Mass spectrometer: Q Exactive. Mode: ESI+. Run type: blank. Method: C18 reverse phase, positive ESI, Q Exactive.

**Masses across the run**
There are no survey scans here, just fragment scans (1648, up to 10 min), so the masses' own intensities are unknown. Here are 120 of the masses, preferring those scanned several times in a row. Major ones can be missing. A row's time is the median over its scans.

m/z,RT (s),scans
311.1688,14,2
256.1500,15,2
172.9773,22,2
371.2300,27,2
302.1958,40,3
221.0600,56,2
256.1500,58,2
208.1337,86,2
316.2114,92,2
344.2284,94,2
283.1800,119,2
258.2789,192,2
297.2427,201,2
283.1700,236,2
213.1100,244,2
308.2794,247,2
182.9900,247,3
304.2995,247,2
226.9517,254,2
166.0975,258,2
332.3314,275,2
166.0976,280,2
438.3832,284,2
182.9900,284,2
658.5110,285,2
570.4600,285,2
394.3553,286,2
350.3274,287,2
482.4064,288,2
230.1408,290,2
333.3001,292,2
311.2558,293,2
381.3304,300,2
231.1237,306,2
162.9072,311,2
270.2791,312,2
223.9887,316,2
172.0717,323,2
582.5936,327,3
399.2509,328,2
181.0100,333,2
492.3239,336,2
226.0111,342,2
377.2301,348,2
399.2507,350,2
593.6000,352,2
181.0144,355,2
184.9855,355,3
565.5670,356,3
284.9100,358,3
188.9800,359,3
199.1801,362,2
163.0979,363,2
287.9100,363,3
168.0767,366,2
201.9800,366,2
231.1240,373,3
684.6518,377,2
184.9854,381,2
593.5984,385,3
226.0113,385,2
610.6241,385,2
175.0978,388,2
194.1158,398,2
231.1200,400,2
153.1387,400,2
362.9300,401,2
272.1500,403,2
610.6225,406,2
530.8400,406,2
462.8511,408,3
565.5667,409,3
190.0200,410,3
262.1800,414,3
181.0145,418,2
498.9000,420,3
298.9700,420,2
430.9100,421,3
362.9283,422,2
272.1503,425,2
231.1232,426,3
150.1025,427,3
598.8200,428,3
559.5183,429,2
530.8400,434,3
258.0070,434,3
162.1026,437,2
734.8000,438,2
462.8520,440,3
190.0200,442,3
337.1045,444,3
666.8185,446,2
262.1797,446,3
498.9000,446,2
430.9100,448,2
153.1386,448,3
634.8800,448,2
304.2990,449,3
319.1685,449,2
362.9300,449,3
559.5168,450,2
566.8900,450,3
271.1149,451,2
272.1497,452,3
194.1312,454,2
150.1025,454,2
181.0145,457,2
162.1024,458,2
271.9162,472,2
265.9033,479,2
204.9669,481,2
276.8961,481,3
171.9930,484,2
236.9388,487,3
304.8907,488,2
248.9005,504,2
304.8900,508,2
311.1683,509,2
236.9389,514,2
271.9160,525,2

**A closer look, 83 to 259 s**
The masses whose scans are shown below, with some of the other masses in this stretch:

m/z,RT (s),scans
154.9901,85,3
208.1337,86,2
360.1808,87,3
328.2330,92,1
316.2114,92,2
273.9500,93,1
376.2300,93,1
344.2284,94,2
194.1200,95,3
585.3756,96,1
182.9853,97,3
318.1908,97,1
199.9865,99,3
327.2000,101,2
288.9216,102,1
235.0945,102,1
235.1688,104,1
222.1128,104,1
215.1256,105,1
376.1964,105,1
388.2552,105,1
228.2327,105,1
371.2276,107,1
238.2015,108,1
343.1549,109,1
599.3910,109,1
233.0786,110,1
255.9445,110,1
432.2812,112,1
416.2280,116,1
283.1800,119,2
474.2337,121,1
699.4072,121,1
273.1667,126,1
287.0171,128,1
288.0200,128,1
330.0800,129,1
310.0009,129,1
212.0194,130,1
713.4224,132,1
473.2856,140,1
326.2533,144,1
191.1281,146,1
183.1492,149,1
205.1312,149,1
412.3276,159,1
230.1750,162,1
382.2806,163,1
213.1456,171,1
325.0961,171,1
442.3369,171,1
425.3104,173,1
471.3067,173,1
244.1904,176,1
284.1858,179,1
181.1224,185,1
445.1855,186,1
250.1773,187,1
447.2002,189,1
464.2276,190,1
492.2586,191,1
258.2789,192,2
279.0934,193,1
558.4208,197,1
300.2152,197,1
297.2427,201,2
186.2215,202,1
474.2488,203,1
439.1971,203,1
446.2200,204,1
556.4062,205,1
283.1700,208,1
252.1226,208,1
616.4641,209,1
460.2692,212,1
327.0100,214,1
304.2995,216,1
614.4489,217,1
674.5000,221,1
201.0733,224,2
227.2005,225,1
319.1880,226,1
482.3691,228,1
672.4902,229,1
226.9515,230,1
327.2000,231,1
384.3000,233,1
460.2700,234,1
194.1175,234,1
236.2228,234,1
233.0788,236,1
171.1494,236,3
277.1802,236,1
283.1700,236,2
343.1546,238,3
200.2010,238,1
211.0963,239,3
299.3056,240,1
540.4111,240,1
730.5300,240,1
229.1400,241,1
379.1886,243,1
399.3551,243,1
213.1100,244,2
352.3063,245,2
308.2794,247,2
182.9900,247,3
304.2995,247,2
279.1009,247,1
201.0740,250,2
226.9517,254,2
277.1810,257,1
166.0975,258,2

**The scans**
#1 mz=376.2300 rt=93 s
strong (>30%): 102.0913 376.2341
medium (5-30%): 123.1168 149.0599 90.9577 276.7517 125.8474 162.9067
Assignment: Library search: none. Ranked ion formulas (unconfirmed): C16H35NNaO7+ 0.76; C22H34NO2S+ 0.14. Top candidate: [M+Na]+ of C16H35NO7. Assuming C16H35NNaO7+: fragment formulas: 149.0599 C9H9O2+, 123.1168 C9H15+, 102.0913 C5H12NO+.

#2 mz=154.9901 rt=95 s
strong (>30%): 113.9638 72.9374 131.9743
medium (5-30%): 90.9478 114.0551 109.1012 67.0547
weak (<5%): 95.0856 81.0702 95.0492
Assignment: Likely inorganic or metal-containing ion.

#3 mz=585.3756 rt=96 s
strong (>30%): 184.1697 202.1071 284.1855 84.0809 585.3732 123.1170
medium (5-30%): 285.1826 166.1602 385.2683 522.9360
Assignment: C30H53N2O9+; most likely C30H52N2O9 as [M+H]+. No structure assigned. A better scan would help confirm this.
Peak assignments:
  84.0809 C5H10N+
  123.1170 C9H15+
  184.1697 C11H22NO+
  202.1071 C9H16NO4+
  284.1855 C15H26NO4+
  285.1826 C14H25N2O4+
  385.2683 C20H37N2O5+
  585.3732 C30H53N2O9+ (precursor)
Possible structures for C30H52N2O9 [M+H]+ (probability):
  CC1(C)CC(O)CC(C)(C)N1CCOC(=O)CCC(=O)OC1CC(C)(C)N(CCOC(=O)CCC(=O)O)C(C)(C)C1 (in silico) (0.12)
  not listed (0.88)

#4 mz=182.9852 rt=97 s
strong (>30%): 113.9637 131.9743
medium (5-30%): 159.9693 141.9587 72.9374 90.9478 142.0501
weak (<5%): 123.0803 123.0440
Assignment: Likely inorganic or metal-containing ion.

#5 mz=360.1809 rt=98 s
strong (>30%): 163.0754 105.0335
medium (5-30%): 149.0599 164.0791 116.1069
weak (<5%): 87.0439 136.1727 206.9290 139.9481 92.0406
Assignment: [M+NH4]+ of C20H22O5; best candidate, uncertain: Di(propylene glycol) dibenzoate, CC(COCC(C)OC(=O)c1ccccc1)OC(=O)c1ccccc1. Class: Benzene and substituted derivatives.
Peak assignments:
  87.0439 C4H7O2+
  105.0335 C7H5O+
  149.0599 C9H9O2+
  163.0754 C10H11O2+
Possible structures for C20H22O5 [M+NH4]+ (probability):
  Di(propylene glycol) dibenzoate, CC(COCC(C)OC(=O)c1ccccc1)OC(=O)c1ccccc1 (0.61)
  2-(2-benzoyloxypropoxy)propyl benzoate, CC(COC(=O)c1ccccc1)OCC(C)OC(=O)c1ccccc1 (0.14)
  2-(1-benzoyloxypropan-2-yloxy)propyl benzoate, CC(COC(=O)c1ccccc1)OC(C)COC(=O)c1ccccc1 (0.06)
  3-(3-benzoyloxypropoxy)propyl benzoate, O=C(OCCCOCCCOC(=O)c1ccccc1)c1ccccc1 (0.04)
  not listed (0.15)

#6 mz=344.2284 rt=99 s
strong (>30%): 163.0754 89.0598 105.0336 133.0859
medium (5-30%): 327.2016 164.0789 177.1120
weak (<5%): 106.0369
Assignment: [M+NH4]+ of C14H30O8, probably heptaethylene glycol, OCCOCCOCCOCCOCCOCCOCCO. Class: Organooxygen compounds.
Peak assignments:
  89.0598 C4H9O2+ (*CCOCCO)
  105.0336 C7H5O+
  133.0859 C6H13O3+ (*CCOCCOCCO)
  163.0754 C10H11O2+
  177.1120 C8H17O4+ (*CCOCCOCCOCCO)
  327.2016 C14H31O8+ loss of NH3
Possible structures for C14H30O8 [M+NH4]+ (probability):
  heptaethylene glycol, OCCOCCOCCOCCOCCOCCOCCO (0.89)
  not listed (0.11)

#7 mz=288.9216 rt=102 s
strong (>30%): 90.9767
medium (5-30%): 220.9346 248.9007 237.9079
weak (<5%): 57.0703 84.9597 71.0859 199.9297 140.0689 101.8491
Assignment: Likely inorganic or metal-containing ion.

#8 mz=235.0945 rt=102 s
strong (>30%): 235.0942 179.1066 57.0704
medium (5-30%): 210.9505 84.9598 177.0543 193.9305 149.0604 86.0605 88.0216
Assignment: Composition C11H16NaO4+; not identified further. A better scan would help confirm this.

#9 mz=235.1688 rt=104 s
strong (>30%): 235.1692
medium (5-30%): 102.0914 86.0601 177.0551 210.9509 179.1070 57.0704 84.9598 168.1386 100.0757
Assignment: Ion formula probably C15H23O2+.

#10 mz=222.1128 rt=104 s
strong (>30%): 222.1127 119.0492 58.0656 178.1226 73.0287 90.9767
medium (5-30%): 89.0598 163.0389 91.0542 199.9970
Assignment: Ion formula probably C12H16NO3+.
Peak assignments:
  58.0656 C3H8N+
  73.0287 C3H5O2+
  91.0542 C7H7+
  119.0492 C8H7O+
  163.0389 C9H7O3+ loss of C3H9N
  178.1226 C11H16NO+ loss of CO2
  222.1127 C12H16NO3+ (precursor)

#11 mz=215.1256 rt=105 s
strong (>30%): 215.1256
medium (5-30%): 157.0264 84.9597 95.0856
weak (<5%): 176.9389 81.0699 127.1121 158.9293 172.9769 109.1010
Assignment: Ion formula probably C9H20NaO4+. This spectrum alone may not be enough to confirm it.

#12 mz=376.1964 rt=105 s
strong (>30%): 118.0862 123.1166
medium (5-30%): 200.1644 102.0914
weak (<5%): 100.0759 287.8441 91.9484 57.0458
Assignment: C17H30NO8+; most likely C17H29NO8 as [M+H]+. No structure assigned.
Peak assignments:
  100.0759 C5H10NO+
  102.0914 C5H12NO+
  118.0862 C5H12NO2+
  123.1166 C9H15+
  200.1644 C11H22NO2+

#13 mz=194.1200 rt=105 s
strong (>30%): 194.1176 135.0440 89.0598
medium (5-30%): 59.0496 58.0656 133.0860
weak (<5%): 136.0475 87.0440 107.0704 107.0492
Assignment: C11H16NO2+; most likely C11H15NO2 as [M+H]+. No structure assigned.
Peak assignments:
  58.0656 C3H8N+
  59.0496 C3H7O+
  87.0440 C4H7O2+
  107.0492 C7H7O+ loss of C4H9NO
  135.0440 C8H7O2+ loss of C3H9N
  194.1176 C11H16NO2+ (precursor)

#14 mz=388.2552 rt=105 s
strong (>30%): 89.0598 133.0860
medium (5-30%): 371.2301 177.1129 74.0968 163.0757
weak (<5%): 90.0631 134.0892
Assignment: [M+NH4]+ of C16H34O9; best candidate, uncertain: Octaethylene glycol, OCCOCCOCCOCCOCCOCCOCCOCCO. Class: Organooxygen compounds.
Peak assignments:
  89.0598 C4H9O2+
  133.0860 C6H13O3+
  163.0757 C10H11O2+
  177.1129 C8H17O4+
Possible structures for C16H34O9 [M+NH4]+ (probability):
  Octaethylene glycol, OCCOCCOCCOCCOCCOCCOCCOCCO (0.51)
  not listed (0.49)

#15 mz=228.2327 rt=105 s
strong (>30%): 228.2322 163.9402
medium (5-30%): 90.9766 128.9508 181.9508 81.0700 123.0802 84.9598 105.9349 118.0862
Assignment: Likely inorganic or metal-containing ion.

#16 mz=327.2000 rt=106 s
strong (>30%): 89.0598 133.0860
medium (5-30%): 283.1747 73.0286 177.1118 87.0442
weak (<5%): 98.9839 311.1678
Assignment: [M+H]+ of C14H30O8; best candidate, uncertain: heptaethylene glycol, OCCOCCOCCOCCOCCOCCOCCO. Class: Organooxygen compounds.
Peak assignments:
  73.0286 C3H5O2+
  87.0442 C4H7O2+
  89.0598 C4H9O2+
  133.0860 C6H13O3+
  177.1118 C8H17O4+
  283.1747 C12H27O7+ loss of C2H4O
Possible structures for C14H30O8 [M+H]+ (probability):
  heptaethylene glycol, OCCOCCOCCOCCOCCOCCOCCO (0.59)
  not listed (0.41)

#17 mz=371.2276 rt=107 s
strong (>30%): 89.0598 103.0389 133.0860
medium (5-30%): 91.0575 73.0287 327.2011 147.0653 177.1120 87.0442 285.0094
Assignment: Appears at about the same time as scan 14, and together they fit one molecule, C16H34O9, as [M+NH4]+ there and [M+H]+ here. [M+H]+ of C16H34O9, probably Octaethylene glycol, OCCOCCOCCOCCOCCOCCOCCOCCO. Class: Organooxygen compounds.
Peak assignments:
  73.0287 C3H5O2+
  87.0442 C4H7O2+
  89.0598 C4H9O2+ (*CCOCCO)
  103.0389 C4H7O3+
  133.0860 C6H13O3+ (*CCOCCOCCO)
  147.0653 C6H11O4+
  177.1120 C8H17O4+ (*CCOCCOCCOCCO)
  327.2011 C14H31O8+ loss of C2H4O
Possible structures for C16H34O9 [M+H]+ (probability):
  Octaethylene glycol, OCCOCCOCCOCCOCCOCCOCCOCCO (0.86)
  not listed (0.14)

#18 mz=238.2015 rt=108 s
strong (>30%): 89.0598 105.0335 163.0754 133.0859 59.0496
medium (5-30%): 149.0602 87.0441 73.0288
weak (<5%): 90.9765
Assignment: Ion formula probably C11H28NO4+. This spectrum alone may not be enough to confirm it.

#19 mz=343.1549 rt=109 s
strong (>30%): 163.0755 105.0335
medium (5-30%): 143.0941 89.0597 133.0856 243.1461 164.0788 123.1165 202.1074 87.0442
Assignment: [M+H]+ of C20H22O5; best candidate, uncertain: Di(propylene glycol) dibenzoate, CC(COCC(C)OC(=O)c1ccccc1)OC(=O)c1ccccc1. Class: Benzene and substituted derivatives.
Peak assignments:
  87.0442 C4H7O2+
  105.0335 C7H5O+
  123.1165 C9H15+
  163.0755 C10H11O2+
Possible structures for C20H22O5 [M+H]+ (probability):
  Di(propylene glycol) dibenzoate, CC(COCC(C)OC(=O)c1ccccc1)OC(=O)c1ccccc1 (0.58)
  2-(2-benzoyloxypropoxy)propyl benzoate, CC(COC(=O)c1ccccc1)OCC(C)OC(=O)c1ccccc1 (0.11)
  3-(3-benzoyloxypropoxy)propyl benzoate, O=C(OCCCOCCCOC(=O)c1ccccc1)c1ccccc1 (0.10)
  2-(1-benzoyloxypropan-2-yloxy)propyl benzoate, CC(COC(=O)c1ccccc1)OC(C)COC(=O)c1ccccc1 (0.09)
  not listed (0.12)

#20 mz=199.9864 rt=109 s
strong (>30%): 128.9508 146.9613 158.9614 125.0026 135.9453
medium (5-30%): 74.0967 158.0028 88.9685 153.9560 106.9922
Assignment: Likely inorganic or metal-containing ion.

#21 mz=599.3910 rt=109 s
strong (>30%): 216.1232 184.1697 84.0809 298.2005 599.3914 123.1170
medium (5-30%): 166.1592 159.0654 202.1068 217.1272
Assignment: Ion formula probably C31H55N2O9+.
Peak assignments:
  84.0809 C5H10N+
  123.1170 C9H15+
  159.0654 C7H11O4+
  166.1592 C11H20N+
  184.1697 C11H22NO+
  202.1068 C9H16NO4+
  216.1232 C10H18NO4+
  298.2005 C16H28NO4+
  599.3914 C31H55N2O9+ (precursor)

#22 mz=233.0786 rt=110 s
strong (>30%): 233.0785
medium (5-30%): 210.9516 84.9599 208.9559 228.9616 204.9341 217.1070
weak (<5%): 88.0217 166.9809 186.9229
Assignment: Composition C11H14NaO4+; not identified further. Another ion of the same compound would help confirm this.

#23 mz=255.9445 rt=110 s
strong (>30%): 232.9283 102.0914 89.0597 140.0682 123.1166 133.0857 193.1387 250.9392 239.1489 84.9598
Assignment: Likely inorganic or metal-containing ion. A better scan would help confirm this.

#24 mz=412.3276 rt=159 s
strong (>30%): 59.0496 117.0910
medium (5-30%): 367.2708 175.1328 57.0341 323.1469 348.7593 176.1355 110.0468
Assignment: C20H46NO7+; most likely C20H42O7 as [M+NH4]+. No structure assigned. Class: Organooxygen compounds.
Peak assignments:
  57.0341 C3H5O+
  59.0496 C3H7O+
  117.0910 C6H13O2+
  175.1328 C9H19O3+
  367.2708 C18H39O7+ loss of C2H7N
Possible structures for C20H42O7 [M+NH4]+ (probability):
  CCOC(C)COC(C)COC(C)COC(C)COC(C)COC(C)CO (0.24)
  CCOCC(C)OCC(C)OCC(C)OCC(C)OCC(C)OCC(C)O (0.20)
  not listed (0.56)

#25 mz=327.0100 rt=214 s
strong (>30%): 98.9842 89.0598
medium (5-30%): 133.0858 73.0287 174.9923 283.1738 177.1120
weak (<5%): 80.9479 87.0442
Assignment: Composition C9H19Cl3O4P+; not identified further. Class: Organic phosphoric acids and derivatives.
Possible structures for C9H18Cl3O4P [M+H]+ (probability):
  Tris(1-chloro-2-propyl)phosphate, CC(CCl)OP(=O)(OC(C)CCl)OC(C)CCl (0.28)
  bis(1-chloropropan-2-yl) 2-chloropropyl phosphate, CC(Cl)COP(=O)(OC(C)CCl)OC(C)CCl (0.05)
  Tris(2-chloropropyl) phosphate, CC(Cl)COP(=O)(OCC(C)Cl)OCC(C)Cl (0.04)
  not listed (0.63)

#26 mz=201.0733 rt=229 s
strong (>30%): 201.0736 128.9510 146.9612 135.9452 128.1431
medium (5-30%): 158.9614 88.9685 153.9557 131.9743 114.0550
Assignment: Likely inorganic or metal-containing ion.

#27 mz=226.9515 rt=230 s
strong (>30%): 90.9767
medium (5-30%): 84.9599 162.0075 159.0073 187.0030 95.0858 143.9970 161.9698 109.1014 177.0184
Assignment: Likely salt cluster ion.

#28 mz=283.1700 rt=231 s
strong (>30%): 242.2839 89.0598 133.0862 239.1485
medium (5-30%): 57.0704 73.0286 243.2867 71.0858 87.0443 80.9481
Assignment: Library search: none. No confident formula. Small ions: 133.0862 C6H13O3+, 89.0598 C4H9O2+, 87.0443 C4H7O2+, 73.0286 C3H5O2+, 71.0858 C5H11+, 57.0704 C4H9+.

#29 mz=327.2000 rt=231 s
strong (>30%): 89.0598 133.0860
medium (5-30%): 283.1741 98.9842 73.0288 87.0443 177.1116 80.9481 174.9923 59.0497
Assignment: [M+H]+ of C14H30O8; best candidate, uncertain: heptaethylene glycol, OCCOCCOCCOCCOCCOCCOCCO. Class: Organooxygen compounds.
Peak assignments:
  59.0497 C3H7O+
  73.0288 C3H5O2+
  87.0443 C4H7O2+
  89.0598 C4H9O2+
  133.0860 C6H13O3+
  177.1116 C8H17O4+
  283.1741 C12H27O7+ loss of C2H4O
Possible structures for C14H30O8 [M+H]+ (probability):
  heptaethylene glycol, OCCOCCOCCOCCOCCOCCOCCO (0.58)
  not listed (0.42)

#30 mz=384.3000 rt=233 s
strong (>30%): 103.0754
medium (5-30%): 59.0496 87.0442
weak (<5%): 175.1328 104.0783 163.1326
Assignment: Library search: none. No confident formula. Small ions: 103.0754 C5H11O2+, 87.0442 C4H7O2+, 59.0496 C3H7O+.

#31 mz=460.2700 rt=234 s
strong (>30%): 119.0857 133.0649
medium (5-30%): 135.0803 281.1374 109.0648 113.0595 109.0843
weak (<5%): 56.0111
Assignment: C26H38NO6+; most likely C26H34O6 as [M+NH4]+. No structure assigned.
Peak assignments:
  109.0648 C7H9O+
  113.0595 C6H9O2+
  119.0857 C9H11+
  133.0649 C9H9O+
  135.0803 C9H11O+
  281.1374 C15H21O5+

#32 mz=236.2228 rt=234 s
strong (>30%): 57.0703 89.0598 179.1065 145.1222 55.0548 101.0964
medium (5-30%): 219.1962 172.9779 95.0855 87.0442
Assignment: [M+NH4]+ of C12H26O3; best candidate, uncertain: 1-[2-(2-butoxyethoxy)ethoxy]butane, CCCCOCCOCCOCCCC. Class: Organooxygen compounds. A better scan would help confirm this.
Peak assignments:
  55.0548 C4H7+
  57.0703 C4H9+
  87.0442 C4H7O2+
  95.0855 C7H11+
  101.0964 C6H13O+
  219.1962 C12H27O3+ loss of NH3
Possible structures for C12H26O3 [M+NH4]+ (probability):
  1-[2-(2-butoxyethoxy)ethoxy]butane, CCCCOCCOCCOCCCC (0.70)
  not listed (0.30)

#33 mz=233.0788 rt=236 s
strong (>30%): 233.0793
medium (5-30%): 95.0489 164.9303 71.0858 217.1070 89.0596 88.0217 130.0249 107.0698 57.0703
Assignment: Ion formula probably C11H14NaO4+.

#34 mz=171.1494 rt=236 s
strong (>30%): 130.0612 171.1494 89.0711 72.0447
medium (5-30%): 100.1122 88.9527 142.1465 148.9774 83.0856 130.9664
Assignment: C9H19N2O+; most likely C9H18N2O as [M+H]+. No structure assigned.
Peak assignments:
  72.0447 C3H6NO+ loss of C6H13N
  83.0856 C6H11+ loss of C3H8N2O
  89.0711 C3H9N2O+ loss of C6H10
  100.1122 C6H14N+ loss of C3H5NO
  171.1494 C9H19N2O+ (precursor)
Possible structures for C9H18N2O [M+H]+ (probability):
  2-amino-N-cyclohexylpropanamide, CC(N)C(=O)NC1CCCCC1 (0.25)
  1-Cyclohexyl-3-ethylurea, CCNC(=O)NC1CCCCC1 (0.12)
  not listed (0.63)

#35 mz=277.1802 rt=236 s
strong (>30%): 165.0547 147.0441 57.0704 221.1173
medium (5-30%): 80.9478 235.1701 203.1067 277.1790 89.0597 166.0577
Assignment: [M+H]+ of C17H24O3, probably 3,5-Di-tert-butyl-4-hydroxycinnamic acid, (E)-, CC(C)(C)c1cc(C=CC(=O)O)cc(C(C)(C)C)c1O. Class: Cinnamic acids and derivatives.
Peak assignments:
  57.0704 C4H9+ (*C(C)(C)C)
  147.0441 C9H7O2+ coumaroyl acylium
  165.0547 C9H9O3+
  203.1067 C13H15O2+ loss of C4H10O
  221.1173 C13H17O3+ (*c1cc(C=CC(=O)O)cc(C(C)(C)C)c1O)
  235.1701 C15H23O2+ loss of C2H2O
  277.1790 C17H25O3+ (precursor)
Possible structures for C17H24O3 [M+H]+ (probability):
  3,5-Di-tert-butyl-4-hydroxycinnamic acid, (E)-, CC(C)(C)c1cc(C=CC(=O)O)cc(C(C)(C)C)c1O (0.70)
  6,8-ditert-butyl-2-hydroxy-2,3-dihydrochromen-4-one, CC(C)(C)c1cc2c(c(C(C)(C)C)c1)OC(O)CC2=O (0.04)
  not listed (0.26)

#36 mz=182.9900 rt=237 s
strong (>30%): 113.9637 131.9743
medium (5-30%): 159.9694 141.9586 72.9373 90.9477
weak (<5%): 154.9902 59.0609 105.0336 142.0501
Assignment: Likely inorganic or metal-containing ion.

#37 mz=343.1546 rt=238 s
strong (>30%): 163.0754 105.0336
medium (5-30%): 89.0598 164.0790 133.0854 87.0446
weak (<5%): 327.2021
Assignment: [M+H]+ of C20H22O5; best candidate, uncertain: Di(propylene glycol) dibenzoate, CC(COCC(C)OC(=O)c1ccccc1)OC(=O)c1ccccc1. Class: Benzene and substituted derivatives.
Peak assignments:
  87.0446 C4H7O2+
  105.0336 C7H5O+
  163.0754 C10H11O2+
Possible structures for C20H22O5 [M+H]+ (probability):
  Di(propylene glycol) dibenzoate, CC(COCC(C)OC(=O)c1ccccc1)OC(=O)c1ccccc1 (0.60)
  2-(2-benzoyloxypropoxy)propyl benzoate, CC(COC(=O)c1ccccc1)OCC(C)OC(=O)c1ccccc1 (0.11)
  3-(3-benzoyloxypropoxy)propyl benzoate, O=C(OCCCOCCCOC(=O)c1ccccc1)c1ccccc1 (0.10)
  2-(1-benzoyloxypropan-2-yloxy)propyl benzoate, CC(COC(=O)c1ccccc1)OC(C)COC(=O)c1ccccc1 (0.09)
  not listed (0.10)

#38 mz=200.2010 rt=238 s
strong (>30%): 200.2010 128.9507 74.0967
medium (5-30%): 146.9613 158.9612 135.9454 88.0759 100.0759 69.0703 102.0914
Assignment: C12H26NO+; most likely C12H25NO as [M+H]+. No structure assigned.

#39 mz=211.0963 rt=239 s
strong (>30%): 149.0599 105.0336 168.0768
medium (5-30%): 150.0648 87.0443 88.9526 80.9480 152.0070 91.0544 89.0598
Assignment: [M+H]+ of C11H14O4; best candidate, uncertain: 2-(2-Hydroxyethoxy)ethyl benzoate, O=C(OCCOCCO)c1ccccc1. Class: Benzene and substituted derivatives.
Peak assignments:
  87.0443 C4H7O2+
  89.0598 C4H9O2+
  91.0544 C7H7+
  105.0336 C7H5O+
  149.0599 C9H9O2+ loss of C2H6O2
Possible structures for C11H14O4 [M+H]+ (probability):
  2-(2-Hydroxyethoxy)ethyl benzoate, O=C(OCCOCCO)c1ccccc1 (0.56)
  not listed (0.44)

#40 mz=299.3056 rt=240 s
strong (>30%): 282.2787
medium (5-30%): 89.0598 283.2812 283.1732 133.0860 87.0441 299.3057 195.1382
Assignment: C18H39N2O+; most likely C18H38N2O as [M+H]+. No structure assigned.
Peak assignments:
  282.2787 C18H36NO+ loss of NH3
  299.3057 C18H39N2O+ (precursor)
Possible structures for C18H38N2O [M+H]+ (probability):
  N-(2-aminoethyl)hexadecanamide, CCCCCCCCCCCCCCCC(=O)NCCN (0.27)
  CCCCCCCCCCCCCCC(=O)NCCCN (in silico) (0.08)
  not listed (0.65)

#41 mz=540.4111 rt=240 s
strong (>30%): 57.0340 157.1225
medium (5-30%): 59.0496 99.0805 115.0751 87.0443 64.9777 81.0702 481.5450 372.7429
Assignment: C27H58NO9+; most likely C27H54O9 as [M+NH4]+. No structure assigned. Class: Organooxygen compounds.
Peak assignments:
  57.0340 C3H5O+
  59.0496 C3H7O+
  81.0702 C6H9+
  87.0443 C4H7O2+
  99.0805 C6H11O+
  115.0751 C6H11O2+
  157.1225 C9H17O2+
Possible structures for C27H54O9 [M+NH4]+ (probability):
  C=CCOCC(C)OCC(C)OCC(C)OCC(C)OCC(C)OCC(C)OCC(C)OCC(C)O (in silico) (0.19)
  C=CCOC(C)COC(C)COC(C)COC(C)COC(C)COC(C)COC(C)COC(C)CO (in silico) (0.03)
  not listed (0.78)

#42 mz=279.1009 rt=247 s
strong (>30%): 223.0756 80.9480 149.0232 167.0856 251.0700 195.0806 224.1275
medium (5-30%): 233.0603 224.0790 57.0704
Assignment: Composition C18H15O3+; not identified further.
Peak assignments:
  149.0232 C8H5O3+
  167.0856 C13H11+
  195.0806 C14H11O+ loss of C4H4O2
  223.0756 C15H11O2+ loss of C3H4O
  233.0603 C16H9O2+ loss of C2H6O
  251.0700 C16H11O3+ loss of C2H4

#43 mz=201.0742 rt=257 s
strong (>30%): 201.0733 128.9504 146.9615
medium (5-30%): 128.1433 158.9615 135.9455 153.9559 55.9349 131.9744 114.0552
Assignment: Likely inorganic or metal-containing ion.

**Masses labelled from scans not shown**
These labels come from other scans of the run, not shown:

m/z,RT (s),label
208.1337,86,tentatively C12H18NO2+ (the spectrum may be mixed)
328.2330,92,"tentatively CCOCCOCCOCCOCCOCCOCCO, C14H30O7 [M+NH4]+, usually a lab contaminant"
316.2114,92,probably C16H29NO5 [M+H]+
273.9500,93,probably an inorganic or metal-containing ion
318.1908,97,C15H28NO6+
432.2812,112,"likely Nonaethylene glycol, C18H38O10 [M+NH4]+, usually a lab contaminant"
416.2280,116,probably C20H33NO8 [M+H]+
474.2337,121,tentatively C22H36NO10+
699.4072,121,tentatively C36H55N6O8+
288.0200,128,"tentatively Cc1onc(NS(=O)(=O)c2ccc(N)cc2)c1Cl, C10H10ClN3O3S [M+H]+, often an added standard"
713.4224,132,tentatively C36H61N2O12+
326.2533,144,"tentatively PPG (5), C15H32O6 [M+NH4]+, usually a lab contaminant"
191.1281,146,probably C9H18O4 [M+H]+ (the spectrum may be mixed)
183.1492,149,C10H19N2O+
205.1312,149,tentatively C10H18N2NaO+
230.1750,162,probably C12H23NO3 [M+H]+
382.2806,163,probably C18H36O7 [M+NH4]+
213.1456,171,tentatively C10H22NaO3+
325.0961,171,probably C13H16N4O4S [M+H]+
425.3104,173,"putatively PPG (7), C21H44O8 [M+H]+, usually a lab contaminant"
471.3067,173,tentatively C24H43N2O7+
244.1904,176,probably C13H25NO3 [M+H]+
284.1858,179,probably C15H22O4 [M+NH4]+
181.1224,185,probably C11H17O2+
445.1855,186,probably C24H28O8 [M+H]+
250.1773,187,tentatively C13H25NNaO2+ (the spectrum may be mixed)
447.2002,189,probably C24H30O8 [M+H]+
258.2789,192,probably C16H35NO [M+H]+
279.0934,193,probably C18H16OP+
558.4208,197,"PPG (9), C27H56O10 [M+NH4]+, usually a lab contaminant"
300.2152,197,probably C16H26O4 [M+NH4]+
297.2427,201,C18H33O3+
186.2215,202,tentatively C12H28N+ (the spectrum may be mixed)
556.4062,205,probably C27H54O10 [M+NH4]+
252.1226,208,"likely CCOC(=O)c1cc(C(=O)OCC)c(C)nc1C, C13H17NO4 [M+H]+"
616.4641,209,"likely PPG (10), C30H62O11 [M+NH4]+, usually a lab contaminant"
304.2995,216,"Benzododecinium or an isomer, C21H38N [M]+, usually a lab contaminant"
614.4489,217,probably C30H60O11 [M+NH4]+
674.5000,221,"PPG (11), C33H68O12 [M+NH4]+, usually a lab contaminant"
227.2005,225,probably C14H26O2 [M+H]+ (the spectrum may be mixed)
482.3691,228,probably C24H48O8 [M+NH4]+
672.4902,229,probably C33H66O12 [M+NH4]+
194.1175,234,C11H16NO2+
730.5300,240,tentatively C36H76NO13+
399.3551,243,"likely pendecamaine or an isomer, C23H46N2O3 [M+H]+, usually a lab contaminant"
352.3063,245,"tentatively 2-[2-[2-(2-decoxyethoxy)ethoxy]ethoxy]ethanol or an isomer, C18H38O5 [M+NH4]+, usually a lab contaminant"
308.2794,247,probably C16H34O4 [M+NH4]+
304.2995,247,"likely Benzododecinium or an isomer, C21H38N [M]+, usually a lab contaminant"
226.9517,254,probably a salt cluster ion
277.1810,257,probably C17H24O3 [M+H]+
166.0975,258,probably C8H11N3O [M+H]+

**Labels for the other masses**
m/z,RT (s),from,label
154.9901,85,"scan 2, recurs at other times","probably an inorganic or metal-containing ion (perhaps background, or a peak's tail)"
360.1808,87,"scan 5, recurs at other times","tentatively Di(propylene glycol) dibenzoate, C20H22O5 [M+NH4]+, usually a lab contaminant (perhaps background, or a peak's tail)"
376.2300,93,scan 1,unknown
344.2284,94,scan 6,"likely heptaethylene glycol, C14H30O8 [M+NH4]+, usually a lab contaminant"
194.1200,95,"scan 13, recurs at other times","probably C11H15NO2 [M+H]+ (perhaps background, or a peak's tail)"
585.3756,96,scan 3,probably C30H52N2O9 [M+H]+
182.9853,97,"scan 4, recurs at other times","probably an inorganic or metal-containing ion (perhaps background, or a peak's tail)"
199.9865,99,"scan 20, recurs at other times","probably an inorganic or metal-containing ion (perhaps background, or a peak's tail)"
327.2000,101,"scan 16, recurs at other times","tentatively heptaethylene glycol, C14H30O8 [M+H]+, usually a lab contaminant (perhaps background, or a peak's tail)"
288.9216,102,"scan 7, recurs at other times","probably an inorganic or metal-containing ion (perhaps background, or a peak's tail)"
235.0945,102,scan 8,probably C11H16NaO4+
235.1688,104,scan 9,tentatively C15H23O2+
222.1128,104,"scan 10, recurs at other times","tentatively C12H16NO3+ (perhaps background, or a peak's tail)"
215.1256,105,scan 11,tentatively C9H20NaO4+
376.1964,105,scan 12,probably C17H29NO8 [M+H]+
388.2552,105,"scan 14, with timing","probably [M+NH4]+ of the molecule that gives 371.2276 (likely Octaethylene glycol), usually a lab contaminant"
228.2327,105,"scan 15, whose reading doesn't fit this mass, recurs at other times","unknown (perhaps background, or a peak's tail)"
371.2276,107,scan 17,"likely Octaethylene glycol, C16H34O9 [M+H]+, usually a lab contaminant"
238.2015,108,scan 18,tentatively C11H28NO4+
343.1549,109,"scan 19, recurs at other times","tentatively Di(propylene glycol) dibenzoate, C20H22O5 [M+H]+, usually a lab contaminant (perhaps background, or a peak's tail)"
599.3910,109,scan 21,tentatively C31H55N2O9+
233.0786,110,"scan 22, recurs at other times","probably C11H14NaO4+ (perhaps background, or a peak's tail)"
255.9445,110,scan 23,probably an inorganic or metal-containing ion
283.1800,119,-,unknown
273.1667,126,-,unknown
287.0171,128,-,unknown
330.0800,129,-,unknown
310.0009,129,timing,"probably [M+Na]+ of the molecule that gives 288.0200 (tentatively Cc1onc(NS(=O)(=O)c2ccc(N)cc2)c1Cl), often an added standard"
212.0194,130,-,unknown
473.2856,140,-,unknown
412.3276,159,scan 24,probably C20H42O7 [M+NH4]+
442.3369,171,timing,"probably [M+NH4]+ of the molecule that gives 425.3104 (putatively PPG (7)), usually a lab contaminant"
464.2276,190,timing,probably [M+NH4]+ of the molecule that gives 447.2002 (C24H30O8)
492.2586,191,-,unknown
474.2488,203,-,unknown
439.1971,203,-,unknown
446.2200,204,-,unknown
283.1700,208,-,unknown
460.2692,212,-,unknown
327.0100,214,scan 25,C9H19Cl3O4P+
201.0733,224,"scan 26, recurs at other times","probably an inorganic or metal-containing ion (perhaps background, or a peak's tail)"
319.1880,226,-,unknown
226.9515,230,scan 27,probably a salt cluster ion
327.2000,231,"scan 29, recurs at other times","tentatively heptaethylene glycol, C14H30O8 [M+H]+, usually a lab contaminant (perhaps background, or a peak's tail)"
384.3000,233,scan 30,unknown
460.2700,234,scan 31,probably C26H34O6 [M+NH4]+
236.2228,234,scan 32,"tentatively 1-[2-(2-butoxyethoxy)ethoxy]butane, C12H26O3 [M+NH4]+, usually a lab contaminant"
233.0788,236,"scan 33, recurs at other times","tentatively C11H14NaO4+ (perhaps background, or a peak's tail)"
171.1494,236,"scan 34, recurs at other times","probably C9H18N2O [M+H]+ (perhaps background, or a peak's tail)"
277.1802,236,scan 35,"likely 3,5-Di-tert-butyl-4-hydroxycinnamic acid, (E)-, C17H24O3 [M+H]+, usually a lab contaminant"
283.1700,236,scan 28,unknown
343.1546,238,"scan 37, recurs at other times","tentatively Di(propylene glycol) dibenzoate, C20H22O5 [M+H]+, usually a lab contaminant (perhaps background, or a peak's tail)"
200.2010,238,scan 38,probably C12H25NO [M+H]+
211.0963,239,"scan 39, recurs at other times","tentatively 2-(2-Hydroxyethoxy)ethyl benzoate, C11H14O4 [M+H]+, usually a lab contaminant (perhaps background, or a peak's tail)"
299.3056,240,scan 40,probably C18H38N2O [M+H]+
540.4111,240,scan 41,probably C27H54O9 [M+NH4]+
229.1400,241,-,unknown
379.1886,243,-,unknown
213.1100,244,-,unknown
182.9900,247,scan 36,probably an inorganic or metal-containing ion
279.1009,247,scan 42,C18H15O3+
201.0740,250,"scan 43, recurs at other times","probably an inorganic or metal-containing ion (perhaps background, or a peak's tail)"

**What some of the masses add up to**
- At 107 s, 2 masses probably come from one molecule, likely Octaethylene glycol (C16H34O9), usually a lab contaminant: 371.2276 [M+H]+ and 388.2552 [M+NH4]+.
- At 128 s, 2 masses probably come from one molecule, tentatively Cc1onc(NS(=O)(=O)c2ccc(N)cc2)c1Cl (C10H10ClN3O3S), often an added standard: 288.0200 [M+H]+ and 310.0009 [M+Na]+.
- At 173 s, 2 masses probably come from one molecule, putatively PPG (7) (C21H44O8), usually a lab contaminant: 425.3104 [M+H]+ and 442.3369 [M+NH4]+.
- At 189 s, 2 masses probably come from one molecule, C24H30O8: 447.2002 [M+H]+ and 464.2276 [M+NH4]+.